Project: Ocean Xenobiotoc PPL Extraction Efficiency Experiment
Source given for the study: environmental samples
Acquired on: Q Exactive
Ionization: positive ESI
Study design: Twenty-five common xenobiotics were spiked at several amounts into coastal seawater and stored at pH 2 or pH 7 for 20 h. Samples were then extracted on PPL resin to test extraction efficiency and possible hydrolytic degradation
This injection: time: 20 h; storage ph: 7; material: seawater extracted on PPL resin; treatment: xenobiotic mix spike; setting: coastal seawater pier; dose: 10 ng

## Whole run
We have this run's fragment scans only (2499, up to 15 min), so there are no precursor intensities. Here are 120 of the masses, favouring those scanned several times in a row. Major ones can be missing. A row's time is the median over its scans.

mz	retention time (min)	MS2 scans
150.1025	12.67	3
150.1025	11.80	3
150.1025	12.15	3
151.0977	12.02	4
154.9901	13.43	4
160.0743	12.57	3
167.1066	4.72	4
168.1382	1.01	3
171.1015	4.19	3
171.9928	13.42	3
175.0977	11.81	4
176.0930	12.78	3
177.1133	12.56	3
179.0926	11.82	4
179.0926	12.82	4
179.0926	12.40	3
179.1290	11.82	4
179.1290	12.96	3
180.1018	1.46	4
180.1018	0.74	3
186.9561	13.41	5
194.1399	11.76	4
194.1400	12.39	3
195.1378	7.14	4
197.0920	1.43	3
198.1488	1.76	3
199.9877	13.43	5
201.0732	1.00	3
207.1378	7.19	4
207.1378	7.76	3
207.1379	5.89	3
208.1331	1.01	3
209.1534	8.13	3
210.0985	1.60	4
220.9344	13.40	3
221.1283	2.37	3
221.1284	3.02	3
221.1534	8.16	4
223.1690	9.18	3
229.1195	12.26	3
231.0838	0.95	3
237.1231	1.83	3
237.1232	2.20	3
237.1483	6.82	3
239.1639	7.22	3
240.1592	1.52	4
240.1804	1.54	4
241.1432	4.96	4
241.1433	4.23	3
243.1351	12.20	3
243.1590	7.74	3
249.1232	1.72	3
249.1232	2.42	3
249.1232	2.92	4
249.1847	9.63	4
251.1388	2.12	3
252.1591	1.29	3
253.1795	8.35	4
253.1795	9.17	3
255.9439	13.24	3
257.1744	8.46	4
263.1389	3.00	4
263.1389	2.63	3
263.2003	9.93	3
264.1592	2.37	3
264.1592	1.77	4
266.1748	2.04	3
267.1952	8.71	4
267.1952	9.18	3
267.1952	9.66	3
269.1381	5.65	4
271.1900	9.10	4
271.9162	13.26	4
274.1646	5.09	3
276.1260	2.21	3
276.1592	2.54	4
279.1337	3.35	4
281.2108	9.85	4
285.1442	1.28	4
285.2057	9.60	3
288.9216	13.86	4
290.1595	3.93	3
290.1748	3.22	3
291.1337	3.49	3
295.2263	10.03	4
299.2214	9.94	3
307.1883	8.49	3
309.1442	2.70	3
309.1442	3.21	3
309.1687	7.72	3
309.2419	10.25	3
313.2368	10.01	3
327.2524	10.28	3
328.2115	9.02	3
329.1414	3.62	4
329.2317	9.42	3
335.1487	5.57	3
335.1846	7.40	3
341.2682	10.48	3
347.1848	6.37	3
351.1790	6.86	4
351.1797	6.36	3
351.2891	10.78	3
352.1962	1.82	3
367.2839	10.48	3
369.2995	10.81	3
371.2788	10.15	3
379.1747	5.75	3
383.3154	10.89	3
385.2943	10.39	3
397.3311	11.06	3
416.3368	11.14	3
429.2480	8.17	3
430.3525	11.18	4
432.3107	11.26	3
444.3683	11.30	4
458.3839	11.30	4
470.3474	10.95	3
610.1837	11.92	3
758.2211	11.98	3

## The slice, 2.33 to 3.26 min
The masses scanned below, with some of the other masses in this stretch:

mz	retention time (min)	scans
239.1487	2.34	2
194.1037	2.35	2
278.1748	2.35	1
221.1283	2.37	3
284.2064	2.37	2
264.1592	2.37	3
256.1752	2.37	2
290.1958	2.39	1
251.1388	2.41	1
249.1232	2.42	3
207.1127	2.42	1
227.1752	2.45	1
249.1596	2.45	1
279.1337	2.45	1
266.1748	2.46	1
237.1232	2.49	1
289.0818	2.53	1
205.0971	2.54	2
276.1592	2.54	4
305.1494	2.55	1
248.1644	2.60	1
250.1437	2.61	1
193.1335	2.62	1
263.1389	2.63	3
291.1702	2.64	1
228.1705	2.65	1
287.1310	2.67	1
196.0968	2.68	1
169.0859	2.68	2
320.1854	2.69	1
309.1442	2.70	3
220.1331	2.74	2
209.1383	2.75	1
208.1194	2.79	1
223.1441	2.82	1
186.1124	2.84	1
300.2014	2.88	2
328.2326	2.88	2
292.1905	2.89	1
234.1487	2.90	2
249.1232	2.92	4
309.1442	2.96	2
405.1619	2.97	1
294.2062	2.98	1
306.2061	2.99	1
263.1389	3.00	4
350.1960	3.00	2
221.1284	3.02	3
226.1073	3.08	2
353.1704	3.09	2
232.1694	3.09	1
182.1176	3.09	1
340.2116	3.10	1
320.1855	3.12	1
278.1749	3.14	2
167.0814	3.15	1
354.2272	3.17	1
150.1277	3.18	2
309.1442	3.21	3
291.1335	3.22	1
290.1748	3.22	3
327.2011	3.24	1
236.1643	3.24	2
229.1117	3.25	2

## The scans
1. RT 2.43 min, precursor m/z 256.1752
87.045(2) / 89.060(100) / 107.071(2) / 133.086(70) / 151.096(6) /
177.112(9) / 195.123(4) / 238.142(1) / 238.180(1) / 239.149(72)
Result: pentaethylene glycol, OCCOCCOCCOCCOCCO; C10H22O6, [M+NH4]+. No standard was run. Confidence 0.91. Class: Organooxygen compounds.
Structure candidates for C10H22O6 [M+NH4]+, most likely first:
- pentaethylene glycol, OCCOCCOCCOCCOCCO (91%)
- something else (9%)
Annotated peaks:
- 239.149: C10H23O6+
- 195.123: C8H19O5+ (piece *OCCOCCOCCOCCO)
- 177.112: C8H17O4+ (piece *CCOCCOCCOCCO)
- 151.096: C6H15O4+ (piece *OCCOCCOCCO)
- 89.060: C4H9O2+ (piece *CCOCCO)

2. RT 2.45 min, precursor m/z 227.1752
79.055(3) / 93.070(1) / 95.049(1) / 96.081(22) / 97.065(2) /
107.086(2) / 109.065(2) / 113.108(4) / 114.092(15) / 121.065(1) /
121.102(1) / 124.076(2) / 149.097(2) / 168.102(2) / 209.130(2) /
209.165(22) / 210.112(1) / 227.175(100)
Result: Ion formula C12H23N2O2+; adduct and structure open. Confidence 1.00.
Annotated peaks:
- 227.175: C12H23N2O2+ (precursor)
- 209.165: C12H21N2O+
- 168.102: C9H14NO2+
- 149.097: C10H13O+
- 124.076: C7H10NO+
- 121.065: C8H9O+
- 114.092: C6H12NO+
- 113.108: C6H13N2+
- 109.065: C7H9O+
- 107.086: C8H11+
- 97.065: C6H9O+
- 96.081: C6H10N+
- 95.049: C6H7O+
- 93.070: C7H9+
- 79.055: C6H7+

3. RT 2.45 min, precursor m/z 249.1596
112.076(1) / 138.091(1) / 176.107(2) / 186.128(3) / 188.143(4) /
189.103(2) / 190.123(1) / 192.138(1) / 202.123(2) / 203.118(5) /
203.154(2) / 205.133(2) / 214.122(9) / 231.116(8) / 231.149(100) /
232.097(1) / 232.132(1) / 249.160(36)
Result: Ion C14H21N2O2+, likely [M+H]+ of C14H20N2O2; structure open. Confidence 0.73.
Annotated peaks:
- 249.160: C14H21N2O2+ (precursor)
- 231.149: C14H19N2O+
- 214.122: C14H16NO+
- 203.118: C12H15N2O+

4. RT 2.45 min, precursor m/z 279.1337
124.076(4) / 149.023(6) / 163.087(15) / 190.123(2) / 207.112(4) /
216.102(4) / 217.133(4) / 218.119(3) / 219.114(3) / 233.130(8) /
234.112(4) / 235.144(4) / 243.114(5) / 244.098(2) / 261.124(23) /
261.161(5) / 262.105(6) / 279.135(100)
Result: Ion formula C14H19N2O4+; adduct and structure open. Confidence 0.95.
Annotated peaks:
- 279.135: C14H19N2O4+ (precursor)
- 261.124: C14H17N2O3+
- 244.098: C14H14NO3+
- 243.114: C14H15N2O2+
- 235.144: C13H19N2O2+
- 234.112: C13H16NO3+
- 233.130: C13H17N2O2+
- 219.114: C12H15N2O2+
- 218.119: C13H16NO2+
- 217.133: C13H17N2O+
- 216.102: C13H14NO2+
- 190.123: C12H16NO+
- 163.087: C9H11N2O+
- 149.023: C8H5O3+
- 124.076: C7H10NO+

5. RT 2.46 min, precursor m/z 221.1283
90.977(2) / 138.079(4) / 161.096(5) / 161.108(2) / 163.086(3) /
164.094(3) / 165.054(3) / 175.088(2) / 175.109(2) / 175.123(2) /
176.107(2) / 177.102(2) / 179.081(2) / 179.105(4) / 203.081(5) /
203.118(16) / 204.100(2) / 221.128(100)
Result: Ion formula C12H17N2O2+; adduct and structure open. Confidence 0.99.
Annotated peaks:
- 221.128: C12H17N2O2+ (precursor)
- 203.118: C12H15N2O+
- 179.081: C9H11N2O2+
- 177.102: C10H13N2O+
- 176.107: C11H14NO+
- 175.123: C11H15N2+
- 175.088: C10H11N2O+
- 164.094: C9H12N2O+•
- 163.086: C9H11N2O+
- 161.108: C10H13N2+
- 161.096: C11H13O+
- 138.079: C7H10N2O+•

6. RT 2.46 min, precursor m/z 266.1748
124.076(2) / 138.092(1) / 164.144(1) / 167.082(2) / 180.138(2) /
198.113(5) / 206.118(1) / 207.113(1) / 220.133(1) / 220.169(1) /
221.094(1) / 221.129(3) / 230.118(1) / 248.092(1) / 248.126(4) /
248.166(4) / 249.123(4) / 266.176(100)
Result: Ion formula C15H24NO3+; adduct and structure open. Confidence 0.91.
Annotated peaks:
- 266.176: C15H24NO3+ (precursor)
- 220.169: C14H22NO+
- 220.133: C13H18NO2+
- 206.118: C12H16NO2+
- 198.113: C10H16NO3+
- 180.138: C11H18NO+
- 164.144: C11H18N+
- 138.092: C8H12NO+
- 124.076: C7H10NO+

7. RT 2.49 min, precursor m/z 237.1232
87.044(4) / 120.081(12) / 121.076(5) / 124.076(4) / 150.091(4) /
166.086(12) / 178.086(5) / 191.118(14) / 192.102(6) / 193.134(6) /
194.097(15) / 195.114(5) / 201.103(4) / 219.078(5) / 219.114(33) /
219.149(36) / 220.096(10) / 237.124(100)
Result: Ion formula C12H17N2O3+; adduct and structure open. Confidence 0.99.
Annotated peaks:
- 237.124: C12H17N2O3+ (precursor)
- 219.114: C12H15N2O2+
- 201.103: C12H13N2O+
- 195.114: C10H15N2O2+
- 193.134: C11H17N2O+
- 192.102: C11H14NO2+
- 191.118: C11H15N2O+
- 178.086: C10H12NO2+
- 166.086: C9H12NO2+
- 150.091: C9H12NO+
- 124.076: C7H10NO+
- 121.076: C7H9N2+
- 120.081: C8H10N+
- 87.044: C4H7O2+

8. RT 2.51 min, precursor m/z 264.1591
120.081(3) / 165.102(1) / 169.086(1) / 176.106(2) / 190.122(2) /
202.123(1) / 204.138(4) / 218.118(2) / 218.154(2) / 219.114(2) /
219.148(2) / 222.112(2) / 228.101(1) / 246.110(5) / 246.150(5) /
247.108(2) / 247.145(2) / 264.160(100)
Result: Ion formula C15H22NO3+; adduct and structure open. Confidence 0.91.
Annotated peaks:
- 264.160: C15H22NO3+ (precursor)
- 246.150: C15H20NO2+
- 218.154: C14H20NO+
- 218.118: C13H16NO2+
- 204.138: C13H18NO+
- 202.123: C13H16NO+
- 190.122: C12H16NO+
- 176.106: C11H14NO+
- 169.086: C9H13O3+
- 120.081: C8H10N+

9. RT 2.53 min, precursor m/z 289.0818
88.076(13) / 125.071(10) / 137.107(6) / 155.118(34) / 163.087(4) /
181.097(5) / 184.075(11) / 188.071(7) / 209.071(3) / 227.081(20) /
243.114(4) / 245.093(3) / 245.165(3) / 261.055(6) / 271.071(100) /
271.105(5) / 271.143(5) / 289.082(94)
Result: Mass differences fit H2O to 271.071. Fragments with one fitting formula: 125.071 C6H9N2O+, 88.076 C4H10NO+.

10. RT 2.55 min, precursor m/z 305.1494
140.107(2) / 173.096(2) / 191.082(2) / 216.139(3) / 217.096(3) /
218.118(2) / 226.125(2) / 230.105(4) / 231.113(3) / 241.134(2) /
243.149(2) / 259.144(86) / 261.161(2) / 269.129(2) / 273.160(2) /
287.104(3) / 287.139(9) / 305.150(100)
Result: Ion formula C16H21N2O4+; adduct and structure open. Confidence 1.00.
Structure candidates for C16H20N2O4 [M+H]+, most likely first:
- O=C1CC2OCC=C3CN4CCC5(C(=O)O)C(N1)C2C3CC45 (6%)
- CCC1=C(C=C2NC(=O)C(CCC(=O)O)=C2C)NC(=O)C1C (5%)
- CCC1C(=O)NC(C=C2NC(=O)C(CCC(=O)O)=C2C)=C1C (4%)
- something else (85%)
Annotated peaks:
- 305.150: C16H21N2O4+ (precursor)
- 287.139: C16H19N2O3+
- 259.144: C15H19N2O2+

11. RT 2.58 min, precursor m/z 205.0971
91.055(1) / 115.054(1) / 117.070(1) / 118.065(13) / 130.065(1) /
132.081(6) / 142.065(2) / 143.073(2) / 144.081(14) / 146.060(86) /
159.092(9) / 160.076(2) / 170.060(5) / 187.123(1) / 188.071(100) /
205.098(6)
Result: [M+H]+ of Tryptophan (C11H12N2O2); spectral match. NC(Cc1c[nH]c2ccccc12)C(=O)O Ambiguous: O=C(O)CNCc1c[nH]c2ccccc12 fits too. Belongs to Organoheterocyclic compounds > Indoles and derivatives.
Annotated peaks:
- 205.098: C11H13N2O2+ (precursor)
- 188.071: C11H10NO2+
- 170.060: C11H8NO+
- 160.076: C10H10NO+
- 159.092: C10H11N2+
- 146.060: C9H8NO+
- 144.081: C10H10N+
- 142.065: C10H8N+
- 132.081: C9H10N+
- 130.065: C9H8N+
- 118.065: C8H8N+
- 117.070: C9H9+
- 115.054: C9H7+
- 91.055: C7H7+

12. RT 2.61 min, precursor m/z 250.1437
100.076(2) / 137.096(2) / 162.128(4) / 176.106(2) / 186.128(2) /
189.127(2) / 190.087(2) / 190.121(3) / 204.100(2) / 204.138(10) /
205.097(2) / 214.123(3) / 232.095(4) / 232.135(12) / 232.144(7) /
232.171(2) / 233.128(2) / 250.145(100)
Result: Ion formula C14H20NO3+; adduct and structure open. Confidence 0.98.
Annotated peaks:
- 250.145: C14H20NO3+ (precursor)
- 232.135: C14H18NO2+
- 214.123: C14H16NO+
- 204.138: C13H18NO+
- 190.087: C11H12NO2+
- 189.127: C13H17O+
- 186.128: C13H16N+
- 162.128: C11H16N+
- 137.096: C9H13O+
- 100.076: C5H10NO+

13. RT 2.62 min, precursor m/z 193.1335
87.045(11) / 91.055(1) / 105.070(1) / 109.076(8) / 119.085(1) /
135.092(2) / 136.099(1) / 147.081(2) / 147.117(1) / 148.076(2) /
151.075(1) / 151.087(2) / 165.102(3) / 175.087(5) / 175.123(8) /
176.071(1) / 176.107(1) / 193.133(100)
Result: Ion formula C11H17N2O+; adduct and structure open. Confidence 0.94.
Annotated peaks:
- 193.133: C11H17N2O+ (precursor)
- 176.107: C11H14NO+
- 175.123: C11H15N2+
- 165.102: C9H13N2O+
- 151.087: C8H11N2O+
- 148.076: C9H10NO+
- 147.081: C10H11O+
- 135.092: C8H11N2+
- 119.085: C9H11+
- 109.076: C6H9N2+
- 105.070: C8H9+
- 91.055: C7H7+

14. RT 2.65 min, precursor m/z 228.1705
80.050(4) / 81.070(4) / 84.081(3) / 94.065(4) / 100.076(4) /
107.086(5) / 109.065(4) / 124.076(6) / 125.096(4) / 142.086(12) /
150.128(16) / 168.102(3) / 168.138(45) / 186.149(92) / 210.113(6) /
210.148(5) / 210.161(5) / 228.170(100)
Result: Tentative composition C11H22N3O2+. Confidence 0.80.
Annotated peaks:
- 228.170: C11H22N3O2+ (precursor)
- 210.161: C11H20N3O+
- 186.149: C10H20NO2+
- 168.138: C10H18NO+
- 150.128: C10H16N+
- 142.086: C7H12NO2+
- 125.096: C8H13O+
- 124.076: C7H10NO+
- 107.086: C8H11+
- 100.076: C5H10NO+
- 94.065: C6H8N+
- 80.050: C5H6N+

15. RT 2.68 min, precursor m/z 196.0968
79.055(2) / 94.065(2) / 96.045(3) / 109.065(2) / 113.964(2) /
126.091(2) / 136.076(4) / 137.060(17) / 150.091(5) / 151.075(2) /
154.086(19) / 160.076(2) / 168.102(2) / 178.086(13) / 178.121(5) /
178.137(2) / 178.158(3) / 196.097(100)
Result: Ion formula C10H14NO3+; adduct and structure open. Confidence 1.00.
Annotated peaks:
- 196.097: C10H14NO3+ (precursor)
- 178.086: C10H12NO2+
- 168.102: C9H14NO2+
- 160.076: C10H10NO+
- 154.086: C8H12NO2+
- 151.075: C9H11O2+
- 150.091: C9H12NO+
- 137.060: C8H9O2+
- 136.076: C8H10NO+
- 126.091: C7H12NO+
- 109.065: C7H9O+
- 96.045: C5H6NO+
- 94.065: C6H8N+
- 79.055: C6H7+

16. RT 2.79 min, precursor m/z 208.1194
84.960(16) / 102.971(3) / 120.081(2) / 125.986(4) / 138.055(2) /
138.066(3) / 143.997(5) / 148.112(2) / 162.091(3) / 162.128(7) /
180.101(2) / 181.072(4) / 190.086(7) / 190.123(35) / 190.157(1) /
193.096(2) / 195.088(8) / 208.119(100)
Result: Tentative composition C9H14N5O+. The call may need more than this one scan.

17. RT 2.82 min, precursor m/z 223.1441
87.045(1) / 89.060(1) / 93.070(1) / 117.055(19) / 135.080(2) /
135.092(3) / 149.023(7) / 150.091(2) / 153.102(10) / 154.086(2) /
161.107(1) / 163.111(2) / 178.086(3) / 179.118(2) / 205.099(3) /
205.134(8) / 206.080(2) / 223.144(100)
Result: Tentative composition C12H19N2O2+. Confidence 0.72.
Annotated peaks:
- 223.144: C12H19N2O2+ (precursor)
- 205.134: C12H17N2O+
- 179.118: C10H15N2O+
- 178.086: C10H12NO2+
- 163.111: C11H15O+
- 161.107: C10H13N2+
- 154.086: C8H12NO2+
- 153.102: C8H13N2O+
- 150.091: C9H12NO+
- 135.092: C8H11N2+
- 135.080: C9H11O+
- 93.070: C7H9+
- 87.045: C4H7O2+

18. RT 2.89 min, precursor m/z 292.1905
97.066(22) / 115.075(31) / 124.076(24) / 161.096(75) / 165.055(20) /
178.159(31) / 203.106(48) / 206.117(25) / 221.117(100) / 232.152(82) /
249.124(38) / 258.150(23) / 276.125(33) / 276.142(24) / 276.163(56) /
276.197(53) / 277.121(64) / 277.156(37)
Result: Ion C17H26NO3+, likely [M+H]+ of C17H25NO3; structure open. Confidence 0.84.
Annotated peaks:
- 258.150: C16H20NO2+
- 221.117: C13H17O3+
- 206.117: C12H16NO2+
- 203.106: C13H15O2+
- 178.159: C12H20N+
- 165.055: C9H9O3+
- 161.096: C11H13O+
- 124.076: C7H10NO+
- 115.075: C6H11O2+
- 97.066: C6H9O+

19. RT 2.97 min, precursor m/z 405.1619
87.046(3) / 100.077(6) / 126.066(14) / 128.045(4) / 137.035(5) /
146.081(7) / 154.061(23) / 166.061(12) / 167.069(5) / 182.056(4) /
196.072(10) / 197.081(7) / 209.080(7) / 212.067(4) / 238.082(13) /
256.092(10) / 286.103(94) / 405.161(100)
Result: Fragments with one fitting formula: 166.061 C7H8N3O2+, 154.061 C6H8N3O2+, 146.081 C6H12NO3+, 126.066 C5H8N3O+.

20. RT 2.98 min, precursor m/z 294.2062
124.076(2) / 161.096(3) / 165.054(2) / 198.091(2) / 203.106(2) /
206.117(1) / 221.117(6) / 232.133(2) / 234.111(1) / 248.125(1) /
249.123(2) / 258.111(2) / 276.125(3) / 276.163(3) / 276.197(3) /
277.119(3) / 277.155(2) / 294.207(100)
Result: Ion C17H28NO3+, likely [M+H]+ of C17H27NO3; structure open. Confidence 0.79.
Annotated peaks:
- 294.207: C17H28NO3+ (precursor)
- 276.197: C17H26NO2+
- 232.133: C14H18NO2+
- 221.117: C13H17O3+
- 206.117: C12H16NO2+
- 165.054: C9H9O3+
- 161.096: C11H13O+
- 124.076: C7H10NO+

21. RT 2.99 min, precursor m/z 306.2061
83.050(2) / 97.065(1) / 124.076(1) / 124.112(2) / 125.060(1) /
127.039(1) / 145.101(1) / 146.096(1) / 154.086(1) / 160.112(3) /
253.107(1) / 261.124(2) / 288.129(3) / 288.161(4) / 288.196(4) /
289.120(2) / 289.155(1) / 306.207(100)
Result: Ion C18H28NO3+, likely [M+H]+ of C18H27NO3; structure open. Confidence 0.74.
Annotated peaks:
- 306.207: C18H28NO3+ (precursor)
- 288.196: C18H26NO2+
- 160.112: C11H14N+
- 154.086: C8H12NO2+
- 146.096: C10H12N+
- 145.101: C11H13+
- 127.039: C6H7O3+
- 125.060: C7H9O2+
- 124.112: C8H14N+
- 124.076: C7H10NO+
- 97.065: C6H9O+
- 83.050: C5H7O+

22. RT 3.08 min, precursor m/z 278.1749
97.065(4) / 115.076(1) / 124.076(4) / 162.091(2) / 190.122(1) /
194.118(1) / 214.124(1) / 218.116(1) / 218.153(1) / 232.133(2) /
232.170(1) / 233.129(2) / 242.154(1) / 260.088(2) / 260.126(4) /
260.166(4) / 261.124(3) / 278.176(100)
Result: Ion formula C16H24NO3+; adduct and structure open. Confidence 1.00.
Annotated peaks:
- 278.176: C16H24NO3+ (precursor)
- 242.154: C16H20NO+
- 232.170: C15H22NO+
- 214.124: C14H16NO+
- 194.118: C11H16NO2+
- 190.122: C12H16NO+
- 124.076: C7H10NO+
- 115.076: C6H11O2+
- 97.065: C6H9O+

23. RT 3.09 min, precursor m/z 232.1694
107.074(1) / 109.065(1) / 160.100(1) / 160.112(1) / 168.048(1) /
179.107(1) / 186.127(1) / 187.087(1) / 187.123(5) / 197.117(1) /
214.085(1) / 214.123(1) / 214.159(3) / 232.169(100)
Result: Tentative composition C15H22NO+. The call may need more than this one scan.

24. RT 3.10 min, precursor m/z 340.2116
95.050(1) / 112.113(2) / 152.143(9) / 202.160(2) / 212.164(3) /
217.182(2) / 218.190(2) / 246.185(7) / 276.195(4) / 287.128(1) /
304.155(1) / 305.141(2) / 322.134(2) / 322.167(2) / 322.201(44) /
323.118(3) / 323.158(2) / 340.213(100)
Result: Ion C18H30NO5+, likely [M+H]+ of C18H29NO5; structure open. Confidence 0.70.
Annotated peaks:
- 340.213: C18H30NO5+ (precursor)
- 322.201: C18H28NO4+
- 276.195: C17H26NO2+
- 246.185: C16H24NO+
- 218.190: C15H24N+
- 212.164: C12H22NO2+
- 152.143: C10H18N+
- 112.113: C7H14N+

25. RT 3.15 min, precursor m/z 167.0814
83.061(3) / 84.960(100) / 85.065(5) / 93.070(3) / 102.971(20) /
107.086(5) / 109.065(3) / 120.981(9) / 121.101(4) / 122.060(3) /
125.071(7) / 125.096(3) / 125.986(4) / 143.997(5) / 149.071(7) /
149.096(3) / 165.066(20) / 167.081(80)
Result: Tentative composition C8H11N2O2+. The call may need more than this one scan. Some main peaks are unassigned, so the spectrum may be mixed.

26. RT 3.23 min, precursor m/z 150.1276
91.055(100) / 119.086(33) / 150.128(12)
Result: Ion formula C10H16N+; adduct and structure open. Confidence 1.00. Class: Benzene and substituted derivatives.
Annotated peaks:
- 150.128: C10H16N+ (precursor)
- 119.086: C9H11+
- 91.055: C7H7+

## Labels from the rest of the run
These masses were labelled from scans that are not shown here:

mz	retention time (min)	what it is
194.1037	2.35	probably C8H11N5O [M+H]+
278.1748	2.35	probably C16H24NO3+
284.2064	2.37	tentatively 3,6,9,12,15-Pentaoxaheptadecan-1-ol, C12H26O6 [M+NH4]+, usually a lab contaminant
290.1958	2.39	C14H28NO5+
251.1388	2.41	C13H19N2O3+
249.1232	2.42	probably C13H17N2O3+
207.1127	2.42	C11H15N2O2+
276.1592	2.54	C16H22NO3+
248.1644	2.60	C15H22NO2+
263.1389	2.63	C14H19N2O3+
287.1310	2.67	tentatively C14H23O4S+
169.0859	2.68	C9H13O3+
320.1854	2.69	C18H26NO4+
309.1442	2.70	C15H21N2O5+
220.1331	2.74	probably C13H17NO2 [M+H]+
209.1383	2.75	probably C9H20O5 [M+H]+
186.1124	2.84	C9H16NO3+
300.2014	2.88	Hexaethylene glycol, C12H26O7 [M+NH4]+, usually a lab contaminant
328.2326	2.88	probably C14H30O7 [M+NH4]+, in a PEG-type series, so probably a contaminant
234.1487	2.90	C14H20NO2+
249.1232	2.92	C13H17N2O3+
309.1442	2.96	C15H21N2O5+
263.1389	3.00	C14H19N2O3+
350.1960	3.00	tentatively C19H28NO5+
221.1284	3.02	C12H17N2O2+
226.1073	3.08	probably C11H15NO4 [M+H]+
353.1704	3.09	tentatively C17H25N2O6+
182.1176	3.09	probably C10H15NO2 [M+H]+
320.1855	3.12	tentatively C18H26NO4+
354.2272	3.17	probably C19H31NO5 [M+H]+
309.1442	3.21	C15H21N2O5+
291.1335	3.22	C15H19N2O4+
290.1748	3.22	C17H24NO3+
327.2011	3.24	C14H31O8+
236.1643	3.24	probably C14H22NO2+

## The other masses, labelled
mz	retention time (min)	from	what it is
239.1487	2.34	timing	probably [M+H]+ of the molecule that gives 256.1752 (pentaethylene glycol), usually a lab contaminant
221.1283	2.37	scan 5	C12H17N2O2+
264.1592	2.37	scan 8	C15H22NO3+
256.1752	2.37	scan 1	pentaethylene glycol, C10H22O6 [M+NH4]+, usually a lab contaminant
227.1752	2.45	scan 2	C12H23N2O2+
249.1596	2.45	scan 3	probably C14H20N2O2 [M+H]+
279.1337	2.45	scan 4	C14H19N2O4+
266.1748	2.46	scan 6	C15H24NO3+
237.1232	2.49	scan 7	C12H17N2O3+
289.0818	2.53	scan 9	unlabelled
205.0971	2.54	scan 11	putatively Tryptophan or an isomer, C11H12N2O2 [M+H]+
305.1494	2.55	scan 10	C16H21N2O4+
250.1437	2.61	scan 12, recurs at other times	C14H20NO3+ (perhaps background, or a peak's tail)
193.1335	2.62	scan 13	C11H17N2O+
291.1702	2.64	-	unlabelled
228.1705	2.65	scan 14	tentatively C11H22N3O2+
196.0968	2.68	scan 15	C10H14NO3+
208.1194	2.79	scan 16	tentatively C9H14N5O+
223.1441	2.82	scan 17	tentatively C12H19N2O2+
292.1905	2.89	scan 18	probably C17H25NO3 [M+H]+
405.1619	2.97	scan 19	unlabelled
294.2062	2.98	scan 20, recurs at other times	probably C17H27NO3 [M+H]+ (perhaps background, or a peak's tail)
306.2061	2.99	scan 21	probably C18H27NO3 [M+H]+
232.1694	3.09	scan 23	tentatively C15H22NO+
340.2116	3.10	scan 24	probably C18H29NO5 [M+H]+
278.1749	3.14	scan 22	C16H24NO3+
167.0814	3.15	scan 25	tentatively C8H11N2O2+ (the spectrum may be mixed)
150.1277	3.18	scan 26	C10H16N+
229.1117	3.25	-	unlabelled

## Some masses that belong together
- At 2.37 min, 2 masses probably come from one molecule, pentaethylene glycol (C10H22O6), usually a lab contaminant: 256.1752 [M+NH4]+ and 239.1487 [M+H]+.